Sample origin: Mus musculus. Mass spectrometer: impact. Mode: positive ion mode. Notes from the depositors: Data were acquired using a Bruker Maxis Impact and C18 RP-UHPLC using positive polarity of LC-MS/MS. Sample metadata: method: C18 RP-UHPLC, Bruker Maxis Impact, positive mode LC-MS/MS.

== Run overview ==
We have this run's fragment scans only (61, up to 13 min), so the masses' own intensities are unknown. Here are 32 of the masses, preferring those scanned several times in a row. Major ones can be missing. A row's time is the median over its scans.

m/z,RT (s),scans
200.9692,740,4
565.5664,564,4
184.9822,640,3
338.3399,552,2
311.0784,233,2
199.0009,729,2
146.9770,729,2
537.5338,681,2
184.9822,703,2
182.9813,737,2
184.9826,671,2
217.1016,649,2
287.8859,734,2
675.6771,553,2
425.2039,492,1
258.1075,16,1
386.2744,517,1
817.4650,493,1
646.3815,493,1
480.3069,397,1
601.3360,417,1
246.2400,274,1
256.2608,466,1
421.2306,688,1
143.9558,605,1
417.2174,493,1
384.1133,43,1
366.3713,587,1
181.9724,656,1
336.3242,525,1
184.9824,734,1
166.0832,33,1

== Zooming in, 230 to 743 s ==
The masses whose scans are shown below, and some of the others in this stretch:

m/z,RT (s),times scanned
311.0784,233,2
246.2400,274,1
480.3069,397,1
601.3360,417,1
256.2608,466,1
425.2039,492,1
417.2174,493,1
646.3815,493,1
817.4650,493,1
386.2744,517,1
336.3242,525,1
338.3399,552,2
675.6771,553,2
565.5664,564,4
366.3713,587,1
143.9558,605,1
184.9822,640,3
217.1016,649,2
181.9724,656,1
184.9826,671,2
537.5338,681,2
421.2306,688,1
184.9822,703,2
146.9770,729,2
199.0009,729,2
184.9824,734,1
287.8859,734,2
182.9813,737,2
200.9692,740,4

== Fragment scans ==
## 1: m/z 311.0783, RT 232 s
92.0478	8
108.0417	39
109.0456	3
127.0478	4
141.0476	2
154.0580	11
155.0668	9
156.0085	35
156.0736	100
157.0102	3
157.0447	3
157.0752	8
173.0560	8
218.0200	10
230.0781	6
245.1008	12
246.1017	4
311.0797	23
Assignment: Likely Sulfadimethoxine, COc1cc(NS(=O)(=O)c2ccc(N)cc2)nc(OC)n1 (C12H14N4O4S, [M+H]+). Much of the strong signal is not assigned to this ion.

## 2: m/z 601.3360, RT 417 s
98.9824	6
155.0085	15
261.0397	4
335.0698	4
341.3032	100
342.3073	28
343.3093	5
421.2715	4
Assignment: Likely the lipid LPI 18:0 (C27H53O12P, [M+H]+).
Peaks: 341.3032: C21H41O3+

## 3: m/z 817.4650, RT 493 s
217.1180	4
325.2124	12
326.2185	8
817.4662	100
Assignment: C50H66NaO8+; most likely C50H66O8 as [M+Na]+. No structure assigned. This scan alone may not settle the call.
Peaks: 817.4662: C50H66NaO8+ precursor; 326.2185: C20H31NaO2+•; 325.2124: C20H30NaO2+; 217.1180: C12H18NaO2+
Candidates for C50H66O8 [M+Na]+, with the chance of each: CC(C)(C)c1cc(C(C)(CC(=O)OCCOC(=O)CC(C)(c2ccc(O)c(C(C)(C)C)c2)c2ccc(O)c(C(C)(C)C)c2)c2ccc(O)c(C(C)(C)C)c2)ccc1O, p=37%; CC(C)(C)c1cc(O)ccc1C(C)(CC(=O)OCCOC(=O)CC(C)(c1ccc(O)cc1C(C)(C)C)c1ccc(O)cc1C(C)(C)C)c1ccc(O)cc1C(C)(C)C, p=5%; other, p=58%

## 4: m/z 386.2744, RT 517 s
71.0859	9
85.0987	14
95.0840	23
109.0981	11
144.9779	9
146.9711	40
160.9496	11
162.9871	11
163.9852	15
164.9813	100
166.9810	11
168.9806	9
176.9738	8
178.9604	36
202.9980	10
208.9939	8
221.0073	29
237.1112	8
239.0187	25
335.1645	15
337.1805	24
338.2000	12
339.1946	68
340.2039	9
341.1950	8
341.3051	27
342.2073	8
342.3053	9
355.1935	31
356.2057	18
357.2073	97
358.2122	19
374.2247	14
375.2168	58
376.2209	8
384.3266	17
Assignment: Unknown.

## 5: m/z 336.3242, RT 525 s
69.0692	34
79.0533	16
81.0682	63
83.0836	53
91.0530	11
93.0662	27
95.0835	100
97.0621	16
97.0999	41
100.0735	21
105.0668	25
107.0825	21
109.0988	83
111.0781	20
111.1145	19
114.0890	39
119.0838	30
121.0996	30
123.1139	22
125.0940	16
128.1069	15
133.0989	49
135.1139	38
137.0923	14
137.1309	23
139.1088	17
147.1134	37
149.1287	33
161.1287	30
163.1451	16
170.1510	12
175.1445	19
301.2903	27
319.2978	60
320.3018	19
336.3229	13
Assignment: Best ion formula, uncertain: C22H42NO+. This scan alone may not settle the call. Much of the strong signal is not assigned to this ion.

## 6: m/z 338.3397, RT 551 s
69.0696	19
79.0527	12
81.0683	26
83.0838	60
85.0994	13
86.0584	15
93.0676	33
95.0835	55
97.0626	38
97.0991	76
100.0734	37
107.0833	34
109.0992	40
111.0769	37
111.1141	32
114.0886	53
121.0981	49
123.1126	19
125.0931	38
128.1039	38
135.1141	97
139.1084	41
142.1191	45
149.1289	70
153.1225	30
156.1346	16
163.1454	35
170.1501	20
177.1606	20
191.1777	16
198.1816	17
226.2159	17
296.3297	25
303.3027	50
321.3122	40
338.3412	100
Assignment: The ion is C22H44NO+. This scan alone may not settle the call. Much of the strong signal is not assigned to this ion.

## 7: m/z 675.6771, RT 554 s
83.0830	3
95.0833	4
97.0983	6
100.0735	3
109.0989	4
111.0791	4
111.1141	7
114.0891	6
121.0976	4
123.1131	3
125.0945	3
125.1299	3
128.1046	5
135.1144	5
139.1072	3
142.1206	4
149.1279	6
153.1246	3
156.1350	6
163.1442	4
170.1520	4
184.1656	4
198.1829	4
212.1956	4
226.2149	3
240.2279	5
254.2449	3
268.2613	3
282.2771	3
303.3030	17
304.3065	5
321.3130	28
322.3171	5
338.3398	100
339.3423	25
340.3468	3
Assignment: Likely the lipid FA 22:1 amide (C22H43NO, [2M+H]+). Another ion of the same compound would help confirm this.
Peaks: 338.3398: C22H44NO+; 321.3130: C22H41O+; 303.3030: C22H39+; 163.1442: C7H19N2O2+; 149.1279: C6H17N2O2+; 121.0976: C4H13N2O2+; 111.0791: C7H11O+

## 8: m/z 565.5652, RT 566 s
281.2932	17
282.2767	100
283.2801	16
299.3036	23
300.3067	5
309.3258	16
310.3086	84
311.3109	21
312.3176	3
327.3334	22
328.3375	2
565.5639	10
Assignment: [M+H]+ of C36H72N2O2; probably N-[2-(hexadecanoylamino)ethyl]octadecanamide, CCCCCCCCCCCCCCCCCC(=O)NCCNC(=O)CCCCCCCCCCCCCCC or a near isomer. Class: Fatty Acyls.
Peaks: 565.5639: C36H73N2O2+ precursor; 310.3086: C20H40NO+; 309.3258: C20H41N2+; 299.3036: C18H39N2O+; 282.2767: C18H36NO+; 281.2932: C18H37N2+

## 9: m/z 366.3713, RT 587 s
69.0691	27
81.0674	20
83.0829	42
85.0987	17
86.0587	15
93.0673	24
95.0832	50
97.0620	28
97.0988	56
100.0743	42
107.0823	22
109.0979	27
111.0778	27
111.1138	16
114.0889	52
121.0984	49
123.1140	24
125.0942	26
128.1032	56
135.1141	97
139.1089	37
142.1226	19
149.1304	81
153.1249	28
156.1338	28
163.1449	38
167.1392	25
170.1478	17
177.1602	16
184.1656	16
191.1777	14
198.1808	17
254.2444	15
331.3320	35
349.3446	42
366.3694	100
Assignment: The ion is C24H48NO+. This scan alone may not settle the call. Much of the strong signal is not assigned to this ion.

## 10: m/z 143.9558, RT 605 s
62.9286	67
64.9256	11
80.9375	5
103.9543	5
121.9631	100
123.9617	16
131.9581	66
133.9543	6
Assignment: Likely inorganic or metal-containing ion.

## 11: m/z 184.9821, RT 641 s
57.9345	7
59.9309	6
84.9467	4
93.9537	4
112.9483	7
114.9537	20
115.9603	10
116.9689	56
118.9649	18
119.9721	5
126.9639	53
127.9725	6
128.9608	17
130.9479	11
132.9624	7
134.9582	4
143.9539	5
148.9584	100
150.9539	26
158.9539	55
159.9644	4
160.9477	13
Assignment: Likely inorganic or metal-containing ion.

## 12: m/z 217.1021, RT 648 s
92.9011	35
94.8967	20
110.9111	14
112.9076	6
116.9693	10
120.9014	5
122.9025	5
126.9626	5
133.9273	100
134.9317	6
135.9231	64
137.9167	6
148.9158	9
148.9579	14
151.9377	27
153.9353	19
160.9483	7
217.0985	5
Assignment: Likely inorganic or metal-containing ion.

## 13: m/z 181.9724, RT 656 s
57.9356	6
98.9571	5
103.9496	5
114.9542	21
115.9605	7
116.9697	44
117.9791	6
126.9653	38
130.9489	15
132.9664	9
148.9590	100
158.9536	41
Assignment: Likely inorganic or metal-containing ion.

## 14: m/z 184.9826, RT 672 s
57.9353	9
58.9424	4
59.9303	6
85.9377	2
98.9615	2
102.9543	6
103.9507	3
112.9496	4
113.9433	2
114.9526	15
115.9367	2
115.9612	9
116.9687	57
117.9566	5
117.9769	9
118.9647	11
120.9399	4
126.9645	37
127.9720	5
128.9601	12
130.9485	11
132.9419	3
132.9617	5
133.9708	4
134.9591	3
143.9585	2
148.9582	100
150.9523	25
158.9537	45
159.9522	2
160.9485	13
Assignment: Likely inorganic or metal-containing ion.

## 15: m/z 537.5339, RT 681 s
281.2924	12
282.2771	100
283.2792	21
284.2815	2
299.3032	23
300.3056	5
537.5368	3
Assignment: Tentatively N-[2-(hexadecanoylamino)ethyl]hexadecanamide, CCCCCCCCCCCCCCCC(=O)NCCNC(=O)CCCCCCCCCCCCCCC or a related isomer (C34H68N2O2, [M+H]+). Class: Fatty Acyls.
Peaks: 537.5368: C34H69N2O2+ precursor; 299.3032: C18H39N2O+; 282.2771: C18H36NO+; 281.2924: C18H37N2+

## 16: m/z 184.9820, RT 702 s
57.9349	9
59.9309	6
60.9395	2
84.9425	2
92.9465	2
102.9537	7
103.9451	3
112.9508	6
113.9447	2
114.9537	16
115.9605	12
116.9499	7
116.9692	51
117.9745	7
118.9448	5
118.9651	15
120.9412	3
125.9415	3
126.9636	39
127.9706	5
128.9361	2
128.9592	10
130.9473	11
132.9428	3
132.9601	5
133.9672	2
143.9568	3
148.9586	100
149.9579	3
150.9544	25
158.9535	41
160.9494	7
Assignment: Likely inorganic or metal-containing ion.

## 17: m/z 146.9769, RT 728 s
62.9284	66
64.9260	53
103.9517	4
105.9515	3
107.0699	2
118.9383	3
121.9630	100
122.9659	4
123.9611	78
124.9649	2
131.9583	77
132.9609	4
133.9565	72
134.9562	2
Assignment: Likely inorganic or metal-containing ion.

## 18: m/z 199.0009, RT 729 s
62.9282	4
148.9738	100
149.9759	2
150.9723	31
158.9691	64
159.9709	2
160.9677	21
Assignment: Likely inorganic or metal-containing ion.

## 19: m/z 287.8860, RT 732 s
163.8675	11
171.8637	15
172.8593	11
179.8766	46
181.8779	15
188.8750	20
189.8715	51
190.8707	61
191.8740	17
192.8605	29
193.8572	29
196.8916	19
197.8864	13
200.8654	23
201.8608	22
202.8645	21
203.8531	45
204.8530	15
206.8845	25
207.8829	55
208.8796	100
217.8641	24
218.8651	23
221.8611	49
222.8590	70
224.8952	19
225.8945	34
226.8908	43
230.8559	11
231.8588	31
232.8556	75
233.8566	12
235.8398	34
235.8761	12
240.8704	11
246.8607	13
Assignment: Likely inorganic or metal-containing ion.

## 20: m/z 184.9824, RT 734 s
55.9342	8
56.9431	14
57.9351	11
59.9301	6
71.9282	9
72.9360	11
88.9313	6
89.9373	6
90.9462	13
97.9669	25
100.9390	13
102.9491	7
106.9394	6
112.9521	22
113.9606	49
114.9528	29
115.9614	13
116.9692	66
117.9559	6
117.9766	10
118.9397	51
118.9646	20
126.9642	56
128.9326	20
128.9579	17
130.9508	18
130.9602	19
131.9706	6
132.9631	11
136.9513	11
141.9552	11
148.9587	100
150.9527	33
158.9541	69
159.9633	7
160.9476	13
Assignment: Likely inorganic or metal-containing ion.

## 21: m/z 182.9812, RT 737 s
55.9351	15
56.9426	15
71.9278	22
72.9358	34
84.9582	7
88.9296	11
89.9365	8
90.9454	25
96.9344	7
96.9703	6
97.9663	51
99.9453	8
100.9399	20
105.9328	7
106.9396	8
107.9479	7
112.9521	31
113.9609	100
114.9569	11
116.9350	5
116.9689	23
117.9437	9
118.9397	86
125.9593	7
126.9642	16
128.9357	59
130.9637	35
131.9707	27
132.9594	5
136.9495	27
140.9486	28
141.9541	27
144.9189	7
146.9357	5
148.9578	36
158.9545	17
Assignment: Likely inorganic or metal-containing ion.

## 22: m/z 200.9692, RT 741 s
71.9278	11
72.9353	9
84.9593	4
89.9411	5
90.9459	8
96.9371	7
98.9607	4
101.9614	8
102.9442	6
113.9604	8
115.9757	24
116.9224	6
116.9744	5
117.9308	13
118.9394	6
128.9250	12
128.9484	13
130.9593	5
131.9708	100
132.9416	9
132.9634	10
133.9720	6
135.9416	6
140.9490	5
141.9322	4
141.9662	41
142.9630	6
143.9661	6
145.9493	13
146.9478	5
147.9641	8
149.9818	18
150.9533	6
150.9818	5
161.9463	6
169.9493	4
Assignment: Likely inorganic or metal-containing ion.

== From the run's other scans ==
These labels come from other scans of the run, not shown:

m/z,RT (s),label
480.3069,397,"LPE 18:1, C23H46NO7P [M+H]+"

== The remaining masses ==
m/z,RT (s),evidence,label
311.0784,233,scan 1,"likely Sulfadimethoxine, C12H14N4O4S [M+H]+ (the spectrum may be mixed), often an added standard"
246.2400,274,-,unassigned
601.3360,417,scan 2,"likely LPI 18:0, C27H53O12P [M+H]+"
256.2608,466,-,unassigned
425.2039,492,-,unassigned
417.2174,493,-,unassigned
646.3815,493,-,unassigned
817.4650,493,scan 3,probably C50H66O8 [M+Na]+
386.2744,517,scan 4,unassigned
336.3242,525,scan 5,tentatively C22H42NO+ (the spectrum may be mixed)
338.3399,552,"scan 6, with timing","probably [M+H]+ of the molecule that gives 675.6771 (likely FA 22:1 amide), usually a lab contaminant"
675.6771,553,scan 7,"likely FA 22:1 amide, C22H43NO [2M+H]+, usually a lab contaminant"
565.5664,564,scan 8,"likely N-[2-(hexadecanoylamino)ethyl]octadecanamide or an isomer, C36H72N2O2 [M+H]+, usually a lab contaminant"
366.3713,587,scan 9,probably C24H48NO+ (the spectrum may be mixed)
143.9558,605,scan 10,probably an inorganic or metal-containing ion
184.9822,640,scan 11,probably an inorganic or metal-containing ion
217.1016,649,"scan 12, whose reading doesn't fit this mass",unassigned
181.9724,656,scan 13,probably an inorganic or metal-containing ion
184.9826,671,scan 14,probably an inorganic or metal-containing ion
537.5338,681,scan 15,"tentatively N-[2-(hexadecanoylamino)ethyl]hexadecanamide or an isomer, C34H68N2O2 [M+H]+, usually a lab contaminant"
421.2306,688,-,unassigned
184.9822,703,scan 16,probably an inorganic or metal-containing ion
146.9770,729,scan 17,probably an inorganic or metal-containing ion
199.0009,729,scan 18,probably an inorganic or metal-containing ion
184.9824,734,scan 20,probably an inorganic or metal-containing ion
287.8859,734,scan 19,probably an inorganic or metal-containing ion
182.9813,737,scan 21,probably an inorganic or metal-containing ion
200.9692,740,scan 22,probably an inorganic or metal-containing ion

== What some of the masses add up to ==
- At 553 s, 2 masses probably come from one molecule, likely FA 22:1 amide (C22H43NO), usually a lab contaminant: 675.6771 [2M+H]+ and 338.3399 [M+H]+.